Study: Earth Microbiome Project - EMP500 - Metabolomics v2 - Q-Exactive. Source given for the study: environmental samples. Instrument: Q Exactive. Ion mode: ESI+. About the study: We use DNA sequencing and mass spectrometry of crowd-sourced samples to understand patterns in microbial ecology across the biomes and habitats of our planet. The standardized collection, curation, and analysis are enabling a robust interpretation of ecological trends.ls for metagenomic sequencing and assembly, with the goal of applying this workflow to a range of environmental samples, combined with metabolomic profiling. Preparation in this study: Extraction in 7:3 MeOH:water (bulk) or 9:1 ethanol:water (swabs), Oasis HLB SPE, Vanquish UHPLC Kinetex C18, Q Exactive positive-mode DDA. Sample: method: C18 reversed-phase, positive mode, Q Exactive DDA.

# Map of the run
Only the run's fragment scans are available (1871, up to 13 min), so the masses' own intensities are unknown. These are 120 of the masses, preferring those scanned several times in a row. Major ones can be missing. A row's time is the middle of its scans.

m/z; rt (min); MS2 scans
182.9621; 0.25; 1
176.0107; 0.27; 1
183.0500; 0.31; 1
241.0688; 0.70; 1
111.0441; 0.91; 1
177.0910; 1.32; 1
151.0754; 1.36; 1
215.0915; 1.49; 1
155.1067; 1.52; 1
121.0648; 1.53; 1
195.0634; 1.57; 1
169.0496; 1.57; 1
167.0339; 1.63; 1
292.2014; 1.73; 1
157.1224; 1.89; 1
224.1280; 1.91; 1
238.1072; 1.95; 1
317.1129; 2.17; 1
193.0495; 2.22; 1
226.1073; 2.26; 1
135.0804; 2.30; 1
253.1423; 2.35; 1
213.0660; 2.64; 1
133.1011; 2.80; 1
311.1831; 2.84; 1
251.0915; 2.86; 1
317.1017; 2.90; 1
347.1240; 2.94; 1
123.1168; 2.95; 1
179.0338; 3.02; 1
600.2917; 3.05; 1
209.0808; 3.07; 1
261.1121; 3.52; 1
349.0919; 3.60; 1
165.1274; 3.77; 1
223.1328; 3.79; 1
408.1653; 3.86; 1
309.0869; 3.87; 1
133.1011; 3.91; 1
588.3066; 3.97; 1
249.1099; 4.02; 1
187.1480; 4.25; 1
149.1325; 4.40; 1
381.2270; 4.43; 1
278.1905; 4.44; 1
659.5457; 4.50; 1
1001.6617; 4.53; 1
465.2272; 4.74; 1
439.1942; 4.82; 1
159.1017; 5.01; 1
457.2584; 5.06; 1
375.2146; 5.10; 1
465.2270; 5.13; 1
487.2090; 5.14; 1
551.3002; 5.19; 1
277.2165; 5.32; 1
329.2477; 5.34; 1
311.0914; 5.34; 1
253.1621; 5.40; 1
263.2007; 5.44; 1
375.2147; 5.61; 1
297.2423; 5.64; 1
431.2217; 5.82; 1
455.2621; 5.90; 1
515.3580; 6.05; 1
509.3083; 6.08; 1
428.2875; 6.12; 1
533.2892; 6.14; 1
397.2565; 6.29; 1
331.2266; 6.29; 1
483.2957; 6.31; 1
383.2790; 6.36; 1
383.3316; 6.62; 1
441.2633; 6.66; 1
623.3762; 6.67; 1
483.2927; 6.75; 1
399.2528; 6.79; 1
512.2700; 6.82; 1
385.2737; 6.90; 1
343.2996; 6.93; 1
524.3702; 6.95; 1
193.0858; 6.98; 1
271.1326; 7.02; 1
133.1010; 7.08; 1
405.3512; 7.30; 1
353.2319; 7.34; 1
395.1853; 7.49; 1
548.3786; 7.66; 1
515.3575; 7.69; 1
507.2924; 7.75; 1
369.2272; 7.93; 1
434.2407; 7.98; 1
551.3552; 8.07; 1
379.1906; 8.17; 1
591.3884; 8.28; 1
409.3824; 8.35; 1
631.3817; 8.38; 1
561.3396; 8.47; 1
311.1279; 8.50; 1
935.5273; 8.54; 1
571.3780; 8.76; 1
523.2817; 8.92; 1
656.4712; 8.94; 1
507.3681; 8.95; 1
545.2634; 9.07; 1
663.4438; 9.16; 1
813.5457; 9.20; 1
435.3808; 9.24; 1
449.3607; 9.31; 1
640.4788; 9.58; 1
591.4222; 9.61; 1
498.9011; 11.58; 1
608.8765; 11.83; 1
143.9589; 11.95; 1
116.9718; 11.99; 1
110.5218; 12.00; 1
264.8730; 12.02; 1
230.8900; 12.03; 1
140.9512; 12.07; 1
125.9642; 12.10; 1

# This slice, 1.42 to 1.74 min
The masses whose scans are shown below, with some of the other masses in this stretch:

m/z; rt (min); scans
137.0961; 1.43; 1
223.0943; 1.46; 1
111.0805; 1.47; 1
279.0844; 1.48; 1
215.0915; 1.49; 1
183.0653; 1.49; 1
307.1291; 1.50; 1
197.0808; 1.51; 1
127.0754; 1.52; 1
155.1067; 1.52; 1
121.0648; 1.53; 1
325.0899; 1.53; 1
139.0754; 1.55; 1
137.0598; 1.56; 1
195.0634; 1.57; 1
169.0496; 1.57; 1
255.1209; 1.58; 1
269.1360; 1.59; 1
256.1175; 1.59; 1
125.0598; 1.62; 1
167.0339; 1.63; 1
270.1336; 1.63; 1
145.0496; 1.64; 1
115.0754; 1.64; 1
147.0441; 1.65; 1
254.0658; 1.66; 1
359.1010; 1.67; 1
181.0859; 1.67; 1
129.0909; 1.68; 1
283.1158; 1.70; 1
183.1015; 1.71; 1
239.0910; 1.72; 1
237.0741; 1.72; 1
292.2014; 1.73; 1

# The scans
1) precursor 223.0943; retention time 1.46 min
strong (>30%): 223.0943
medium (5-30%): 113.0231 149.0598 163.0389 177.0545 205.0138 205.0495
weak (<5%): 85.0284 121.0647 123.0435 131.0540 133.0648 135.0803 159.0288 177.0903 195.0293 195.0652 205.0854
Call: Tentative composition C10H16NaO4+. A better scan would help confirm this.

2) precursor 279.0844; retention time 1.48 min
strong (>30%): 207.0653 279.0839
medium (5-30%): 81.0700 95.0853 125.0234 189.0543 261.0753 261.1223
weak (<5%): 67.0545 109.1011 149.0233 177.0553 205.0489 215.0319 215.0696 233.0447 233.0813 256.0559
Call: Tentative composition C12H16NaO6+. This ion alone may not settle the call.
Annotated peaks: 67.0545 C5H7+; 81.0700 C6H9+; 95.0853 C7H11+; 109.1011 C8H13+; 125.0234 C6H5O3+; 149.0233 C8H5O3+; 177.0553 C10H9O3+; 189.0543 C11H9O3+; 205.0489 C11H9O4+; 207.0653 C11H11O4+; 279.0839 precursor

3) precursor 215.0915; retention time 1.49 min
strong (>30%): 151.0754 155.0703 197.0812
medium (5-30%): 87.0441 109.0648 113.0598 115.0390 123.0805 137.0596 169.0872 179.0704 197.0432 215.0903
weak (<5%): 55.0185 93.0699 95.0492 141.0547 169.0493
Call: Ion formula C10H15O5+; adduct and structure open.
Annotated peaks: 87.0441 C4H7O2+; 95.0492 C6H7O+; 109.0648 C7H9O+; 113.0598 C6H9O2+; 115.0390 C5H7O3+; 123.0805 C8H11O+ (C2H4O4 lost); 137.0596 C8H9O2+ (C2H6O3 lost); 151.0754 C9H11O2+ (CH2O2 + H2O lost); 155.0703 C8H11O3+ (C2H4O2 lost); 169.0493 C8H9O4+ (C2H6O lost); 179.0704 C10H11O3+ (2 H2O lost); 197.0812 C10H13O4+ (H2O lost); 215.0903 precursor

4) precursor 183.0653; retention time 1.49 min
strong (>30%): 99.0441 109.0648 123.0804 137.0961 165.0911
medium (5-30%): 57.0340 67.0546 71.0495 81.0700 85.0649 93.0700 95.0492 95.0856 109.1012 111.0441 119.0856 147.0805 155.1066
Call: Ion C9H11O4+, likely [M+H]+ of C9H10O4; structure open.
Annotated peaks: 57.0340 C3H5O+; 67.0546 C5H7+; 71.0495 C4H7O+; 81.0700 C6H9+; 85.0649 C5H9O+ (C4H2O3 lost); 93.0700 C7H9+ (C2H2O4 lost); 95.0492 C6H7O+ (C3H4O3 lost); 95.0856 C7H11+ (C2O4 lost); 99.0441 C5H7O2+ (C4H4O2 lost); 109.0648 C7H9O+ (C2H2O3 lost); 111.0441 C6H7O2+ (C3H4O2 lost)

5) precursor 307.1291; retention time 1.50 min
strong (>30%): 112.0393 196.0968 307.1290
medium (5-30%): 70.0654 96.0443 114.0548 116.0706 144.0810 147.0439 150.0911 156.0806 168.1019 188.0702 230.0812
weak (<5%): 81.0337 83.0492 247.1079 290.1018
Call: C15H19N2O5+ fits the precursor's mass; [M+H]+ of C15H18N2O5. Structure not assigned.
Annotated peaks: 70.0654 C4H8N+; 81.0337 C5H5O+; 96.0443 C5H6NO+; 112.0393 C5H6NO2+; 114.0548 C5H8NO2+; 116.0706 C5H10NO2+; 144.0810 C10H10N+; 147.0439 C9H7O2+; 150.0911 C9H12NO+; 156.0806 C11H10N+; 168.1019 C9H14NO2+; 188.0702 C11H10NO2+; 196.0968 C10H14NO3+; 230.0812 C13H12NO3+ (C2H7NO2 lost); 247.1079 C13H15N2O3+ (C2H4O2 lost); 290.1018 C15H16NO5+ (NH3 lost); 307.1290 precursor

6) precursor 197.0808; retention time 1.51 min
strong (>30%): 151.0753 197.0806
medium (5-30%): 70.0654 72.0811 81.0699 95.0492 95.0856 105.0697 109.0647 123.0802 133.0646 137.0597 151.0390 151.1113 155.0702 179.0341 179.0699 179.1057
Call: Ion formula C10H13O4+; adduct and structure open.
Annotated peaks: 81.0699 C6H9+; 95.0492 C6H7O+; 95.0856 C7H11+; 105.0697 C8H9+ (C2H4O4 lost); 109.0647 C7H9O+ (C3H4O3 lost); 123.0802 C8H11O+ (C2H2O3 lost); 133.0646 C9H9O+ (CH2O2 + H2O lost); 137.0597 C8H9O2+ (C2H4O2 lost); 151.0390 C8H7O3+ (C2H6O lost); 151.0753 C9H11O2+ (CH2O2 lost); 155.0702 C8H11O3+ (C2H2O lost); 179.0699 C10H11O3+ (H2O lost); 197.0806 precursor

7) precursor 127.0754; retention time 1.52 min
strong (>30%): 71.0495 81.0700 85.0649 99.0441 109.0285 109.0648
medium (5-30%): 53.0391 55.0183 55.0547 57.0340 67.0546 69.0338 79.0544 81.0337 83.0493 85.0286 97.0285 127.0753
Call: Ion formula C7H11O2+; adduct and structure open.
Annotated peaks: 53.0391 C4H5+ (C3H6O2 lost); 55.0183 C3H3O+ (C4H8O lost); 55.0547 C4H7+ (C3H4O2 lost); 57.0340 C3H5O+ (C4H6O lost); 67.0546 C5H7+ (C2H4O2 lost); 69.0338 C4H5O+ (C3H6O lost); 71.0495 C4H7O+ (C3H4O lost); 79.0544 C6H7+ (CH4O2 lost); 81.0337 C5H5O+ (C2H6O lost); 81.0700 C6H9+ (CH2O2 lost); 83.0493 C5H7O+ (C2H4O lost); 85.0286 C4H5O2+ (C3H6 lost); 85.0649 C5H9O+ (C2H2O lost); 97.0285 C5H5O2+ (C2H6 lost); 99.0441 C5H7O2+ (C2H4 lost); 109.0648 C7H9O+ (H2O lost); 127.0753 precursor

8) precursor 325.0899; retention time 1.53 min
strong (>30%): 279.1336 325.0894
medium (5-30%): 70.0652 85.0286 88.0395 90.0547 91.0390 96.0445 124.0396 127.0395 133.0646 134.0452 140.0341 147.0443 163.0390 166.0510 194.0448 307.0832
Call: By mass alone: 140.0341 C6H6NO3+, 124.0396 C6H6NO2+, 96.0445 C5H6NO+, 91.0390 C3H7O3+, 90.0547 C3H8NO2+, 88.0395 C3H6NO2+, 85.0286 C4H5O2+, 70.0652 C4H8N+. Possible markers: 70.0652 (proline immonium). No formula scored well. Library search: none.

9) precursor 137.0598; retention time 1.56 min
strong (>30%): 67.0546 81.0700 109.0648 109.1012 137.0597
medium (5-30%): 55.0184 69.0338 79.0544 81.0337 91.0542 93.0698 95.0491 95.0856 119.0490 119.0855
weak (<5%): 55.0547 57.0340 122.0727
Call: Ion formula C8H9O2+; adduct and structure open.
Annotated peaks: 55.0184 C3H3O+ (C5H6O lost); 55.0547 C4H7+ (C4H2O2 lost); 57.0340 C3H5O+ (C5H4O lost); 67.0546 C5H7+ (C3H2O2 lost); 69.0338 C4H5O+ (C4H4O lost); 79.0544 C6H7+ (C2H2O2 lost); 81.0337 C5H5O+ (C3H4O lost); 81.0700 C6H9+ (C2O2 lost); 91.0542 C7H7+ (CH2O2 lost); 93.0698 C7H9+ (CO2 lost); 95.0491 C6H7O+ (C2H2O lost); 109.0648 C7H9O+ (CO lost); 119.0490 C8H7O+ (H2O lost); 137.0597 precursor

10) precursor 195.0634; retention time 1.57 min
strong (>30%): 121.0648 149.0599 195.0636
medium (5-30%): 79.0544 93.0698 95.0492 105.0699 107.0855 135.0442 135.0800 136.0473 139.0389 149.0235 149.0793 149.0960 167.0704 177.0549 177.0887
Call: Ion formula C8H12NaO4+; adduct and structure open. This ion alone may not settle the call.

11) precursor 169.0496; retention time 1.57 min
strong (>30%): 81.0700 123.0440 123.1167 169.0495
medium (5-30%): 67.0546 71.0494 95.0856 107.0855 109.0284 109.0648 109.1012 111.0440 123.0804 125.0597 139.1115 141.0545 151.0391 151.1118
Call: Ion formula C8H9O4+; adduct and structure open.
Annotated peaks: 67.0546 C5H7+; 71.0494 C4H7O+ (C4H2O3 lost); 81.0700 C6H9+ (C2O4 lost); 109.0284 C6H5O2+ (C2H4O2 lost); 111.0440 C6H7O2+ (C2H2O2 lost); 123.0440 C7H7O2+ (CH2O2 lost); 125.0597 C7H9O2+ (CO2 lost); 141.0545 C7H9O3+ (CO lost); 151.0391 C8H7O3+ (H2O lost); 169.0495 precursor
Ranked candidates for C8H8O4 [M+H]+: Norcantharidin, O=C1OC(=O)C2C3CCC(O3)C12: 25%; something else: 75%

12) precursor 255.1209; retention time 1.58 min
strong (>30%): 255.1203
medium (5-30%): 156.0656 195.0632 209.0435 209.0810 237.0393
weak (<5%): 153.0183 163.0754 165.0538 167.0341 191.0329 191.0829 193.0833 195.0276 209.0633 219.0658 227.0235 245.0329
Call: No formula scored well. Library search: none.

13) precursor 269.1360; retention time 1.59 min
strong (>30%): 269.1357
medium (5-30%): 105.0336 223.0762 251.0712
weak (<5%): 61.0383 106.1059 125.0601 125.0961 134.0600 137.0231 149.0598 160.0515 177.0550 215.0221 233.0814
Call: By mass alone: 125.0961 C8H13O+. No formula scored well. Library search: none.

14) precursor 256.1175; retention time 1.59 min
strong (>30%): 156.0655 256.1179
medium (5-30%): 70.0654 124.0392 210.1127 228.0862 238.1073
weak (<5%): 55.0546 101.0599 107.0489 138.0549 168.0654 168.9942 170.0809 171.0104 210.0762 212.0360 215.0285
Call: Ion C12H18NO5+, likely [M+H]+ of C12H17NO5; structure open.
Annotated peaks: 55.0546 C4H7+; 70.0654 C4H8N+; 101.0599 C5H9O2+; 107.0489 C7H7O+; 124.0392 C6H6NO2+; 138.0549 C7H8NO2+; 156.0655 C7H10NO3+; 168.0654 C8H10NO3+ (C4H8O2 lost); 170.0809 C8H12NO3+ (C4H6O2 lost); 210.0762 C10H12NO4+ (C2H6O lost); 210.1127 C11H16NO3+ (CH2O2 lost); 228.0862 C10H14NO5+ (C2H4 lost); 238.1073 C12H16NO4+ (H2O lost); 256.1179 precursor

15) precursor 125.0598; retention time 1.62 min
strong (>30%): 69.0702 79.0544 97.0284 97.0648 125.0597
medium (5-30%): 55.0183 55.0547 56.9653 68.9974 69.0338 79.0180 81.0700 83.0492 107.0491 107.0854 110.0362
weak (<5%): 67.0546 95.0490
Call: Ion formula C7H9O2+; adduct and structure open.
Annotated peaks: 55.0183 C3H3O+ (C4H6O lost); 55.0547 C4H7+ (C3H2O2 lost); 67.0546 C5H7+ (C2H2O2 lost); 68.9974 C3HO2+ (C4H8 lost); 69.0338 C4H5O+ (C3H4O lost); 69.0702 C5H9+ (C2O2 lost); 79.0180 C5H3O+ (C2H6O lost); 79.0544 C6H7+ (CH2O2 lost); 81.0700 C6H9+ (CO2 lost); 83.0492 C5H7O+ (C2H2O lost); 95.0490 C6H7O+ (CH2O lost); 97.0284 C5H5O2+ (C2H4 lost); 97.0648 C6H9O+ (CO lost); 107.0491 C7H7O+ (H2O lost); 110.0362 C6H6O2+•; 125.0597 precursor

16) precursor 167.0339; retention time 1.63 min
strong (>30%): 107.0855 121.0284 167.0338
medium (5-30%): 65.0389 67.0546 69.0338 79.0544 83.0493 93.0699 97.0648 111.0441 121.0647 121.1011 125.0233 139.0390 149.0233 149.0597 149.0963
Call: Ion formula C8H7O4+; adduct and structure open.
Annotated peaks: 65.0389 C5H5+; 67.0546 C5H7+ (C3O4 lost); 69.0338 C4H5O+ (C4H2O3 lost); 79.0544 C6H7+ (C2O4 lost); 83.0493 C5H7O+ (C3O3 lost); 111.0441 C6H7O2+ (C2O2 lost); 121.0284 C7H5O2+ (CH2O2 lost); 125.0233 C6H5O3+ (C2H2O lost); 139.0390 C7H7O3+ (CO lost); 149.0233 C8H5O3+ (H2O lost); 167.0338 precursor

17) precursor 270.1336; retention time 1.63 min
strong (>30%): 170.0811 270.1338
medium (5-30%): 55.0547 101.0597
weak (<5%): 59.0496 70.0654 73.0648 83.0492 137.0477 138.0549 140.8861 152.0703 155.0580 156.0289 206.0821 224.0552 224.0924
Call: Ion C13H20NO5+, likely [M+H]+ of C13H19NO5; structure open.
Annotated peaks: 55.0547 C4H7+; 59.0496 C3H7O+; 83.0492 C5H7O+; 101.0597 C5H9O2+; 170.0811 C8H12NO3+; 270.1338 precursor

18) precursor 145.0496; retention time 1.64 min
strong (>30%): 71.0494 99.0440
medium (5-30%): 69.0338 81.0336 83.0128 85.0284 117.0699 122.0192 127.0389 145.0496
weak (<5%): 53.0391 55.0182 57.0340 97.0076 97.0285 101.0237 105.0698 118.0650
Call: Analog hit: Monomethyl glutaric acid | COC(=O)CCCC(=O)O | [M+H-H2O]+ | delta +15.9949 | +O. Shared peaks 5, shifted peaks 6. That gives C6H9O4+. Treat the relationship as a lead only.
Annotated peaks: 53.0391 C4H5+ (C2H4O4 lost); 55.0182 C3H3O+ (C3H6O3 lost); 57.0340 C3H5O+ (C3H4O3 lost); 69.0338 C4H5O+ (C2H4O3 lost); 71.0494 C4H7O+ (C2H2O3 lost); 81.0336 C5H5O+ (CH2O2 + H2O lost); 85.0284 C4H5O2+ (C2H4O2 lost); 97.0285 C5H5O2+ (CH4O2 lost); 99.0440 C5H7O2+ (CH2O2 lost); 101.0237 C4H5O3+ (C2H4O lost); 127.0389 C6H7O3+ (H2O lost); 145.0496 precursor

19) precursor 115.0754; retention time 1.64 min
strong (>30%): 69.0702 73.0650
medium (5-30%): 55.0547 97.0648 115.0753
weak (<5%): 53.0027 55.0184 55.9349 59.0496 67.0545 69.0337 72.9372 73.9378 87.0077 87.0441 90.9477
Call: Ion C6H11O2+, likely [M+H]+ of C6H10O2; structure open.
Annotated peaks: 55.0547 C4H7+ (C2H4O2 lost); 69.0702 C5H9+ (CH2O2 lost); 73.0650 C4H9O+ (C2H2O lost); 97.0648 C6H9O+ (H2O lost); 115.0753 precursor

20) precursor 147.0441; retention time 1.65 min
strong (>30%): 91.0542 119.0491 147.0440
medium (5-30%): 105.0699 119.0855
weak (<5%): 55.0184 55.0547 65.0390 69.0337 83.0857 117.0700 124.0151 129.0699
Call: Ion formula C9H7O2+; adduct and structure open.
Annotated peaks: 91.0542 C7H7+ (C2O2 lost); 119.0491 C8H7O+ (CO lost); 147.0440 precursor

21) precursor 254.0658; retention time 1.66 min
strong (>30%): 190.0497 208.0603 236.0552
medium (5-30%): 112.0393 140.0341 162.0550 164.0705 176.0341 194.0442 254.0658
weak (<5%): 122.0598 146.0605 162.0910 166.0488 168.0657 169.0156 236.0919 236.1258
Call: Ion C11H12NO6+, likely [M+H]+ of C11H11NO6; structure open.
Annotated peaks: 112.0393 C5H6NO2+; 140.0341 C6H6NO3+; 162.0550 C9H8NO2+ (C2H4O4 lost); 164.0705 C9H10NO2+ (C2H2O4 lost); 176.0341 C9H6NO3+ (C2H6O3 lost); 190.0497 C10H8NO3+ (CH2O2 + H2O lost); 194.0442 C9H8NO4+ (C2H4O2 lost); 208.0603 C10H10NO4+ (CH2O2 lost); 236.0552 C11H10NO5+ (H2O lost); 254.0658 precursor

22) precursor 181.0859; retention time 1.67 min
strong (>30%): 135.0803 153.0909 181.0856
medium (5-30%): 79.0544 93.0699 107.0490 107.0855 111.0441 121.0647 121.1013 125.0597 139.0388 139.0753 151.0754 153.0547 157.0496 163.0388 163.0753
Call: Ion formula C10H13O3+; adduct and structure open.
Annotated peaks: 79.0544 C6H7+; 93.0699 C7H9+ (C3H4O3 lost); 107.0490 C7H7O+ (C3H6O2 lost); 107.0855 C8H11+ (C2H2O3 lost); 111.0441 C6H7O2+ (C4H6O lost); 121.0647 C8H9O+ (C2H4O2 lost); 125.0597 C7H9O2+ (C3H4O lost); 135.0803 C9H11O+ (CH2O2 lost); 139.0388 C7H7O3+ (C3H6 lost); 139.0753 C8H11O2+ (C2H2O lost); 151.0754 C9H11O2+ (CH2O lost); 153.0547 C8H9O3+ (C2H4 lost); 153.0909 C9H13O2+ (CO lost); 163.0753 C10H11O2+ (H2O lost); 181.0856 precursor

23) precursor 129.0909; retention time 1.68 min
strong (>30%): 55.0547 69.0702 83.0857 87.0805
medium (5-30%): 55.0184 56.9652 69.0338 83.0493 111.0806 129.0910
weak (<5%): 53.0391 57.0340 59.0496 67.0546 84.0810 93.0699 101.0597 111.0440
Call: Ion C7H13O2+, likely [M+H]+ of C7H12O2; structure open.
Annotated peaks: 55.0184 C3H3O+ (C4H10O lost); 55.0547 C4H7+ (C3H6O2 lost); 57.0340 C3H5O+ (C4H8O lost); 69.0338 C4H5O+ (C3H8O lost); 69.0702 C5H9+ (C2H4O2 lost); 83.0493 C5H7O+ (C2H6O lost); 83.0857 C6H11+ (CH2O2 lost); 87.0805 C5H11O+ (C2H2O lost); 111.0806 C7H11O+ (H2O lost); 129.0910 precursor
Ranked candidates for C7H12O2 [M+H]+: CCC1CCCC(=O)O1: 4%; 4-butan-2-yloxetan-2-one, CCC(C)C1CC(=O)O1: 4%; CC1CCC(=O)OC1C: 4%; something else: 88%

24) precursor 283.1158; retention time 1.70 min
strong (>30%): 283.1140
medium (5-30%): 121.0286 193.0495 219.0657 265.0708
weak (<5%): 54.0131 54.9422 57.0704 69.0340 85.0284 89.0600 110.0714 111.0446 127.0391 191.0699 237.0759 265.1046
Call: Mass differences fit H2O to 265.1046. By mass alone: 127.0391 C6H7O3+, 110.0714 C5H8N3+, 89.0600 C4H9O2+, 85.0284 C4H5O2+, 69.0340 C4H5O+, 57.0704 C4H9+. Possible markers: 110.0714 (histidine immonium), 89.0600 (polyethylene glycol unit). No formula scored well. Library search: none.

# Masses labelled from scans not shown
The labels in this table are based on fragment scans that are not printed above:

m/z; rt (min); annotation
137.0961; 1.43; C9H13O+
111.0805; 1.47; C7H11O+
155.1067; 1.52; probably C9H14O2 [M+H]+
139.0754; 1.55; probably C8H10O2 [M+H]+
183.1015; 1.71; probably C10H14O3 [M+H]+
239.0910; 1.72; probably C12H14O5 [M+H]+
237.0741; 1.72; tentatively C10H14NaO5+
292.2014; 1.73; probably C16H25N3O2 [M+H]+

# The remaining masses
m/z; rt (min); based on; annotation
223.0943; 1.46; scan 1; tentatively C10H16NaO4+
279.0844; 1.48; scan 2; tentatively C12H16NaO6+
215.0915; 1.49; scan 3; C10H15O5+
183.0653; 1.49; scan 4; probably C9H10O4 [M+H]+
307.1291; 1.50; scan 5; probably C15H18N2O5 [M+H]+
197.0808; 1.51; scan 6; C10H13O4+
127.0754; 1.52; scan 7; C7H11O2+
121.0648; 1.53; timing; probably [M+H-H2O]+ of the molecule that gives 139.0754 (C8H10O2)
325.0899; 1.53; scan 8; unknown
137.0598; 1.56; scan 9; C8H9O2+
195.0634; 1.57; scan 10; probably C8H12NaO4+
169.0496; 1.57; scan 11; C8H9O4+
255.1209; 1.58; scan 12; unknown
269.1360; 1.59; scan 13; unknown
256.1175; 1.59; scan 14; probably C12H17NO5 [M+H]+
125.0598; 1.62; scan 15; C7H9O2+
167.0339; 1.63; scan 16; C8H7O4+
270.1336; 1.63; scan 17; probably C13H19NO5 [M+H]+
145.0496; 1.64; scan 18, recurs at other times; C6H9O4+ (perhaps background, or a peak's tail)
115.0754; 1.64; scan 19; probably C6H10O2 [M+H]+
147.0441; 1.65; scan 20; C9H7O2+
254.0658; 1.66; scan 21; probably C11H11NO6 [M+H]+
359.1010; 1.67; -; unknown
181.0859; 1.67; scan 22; C10H13O3+
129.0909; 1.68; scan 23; probably C7H12O2 [M+H]+
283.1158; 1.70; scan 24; unknown

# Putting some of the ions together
- At 1.55 min, 2 masses probably come from one molecule, C8H10O2: 139.0754 [M+H]+ and 121.0648 [M+H-H2O]+.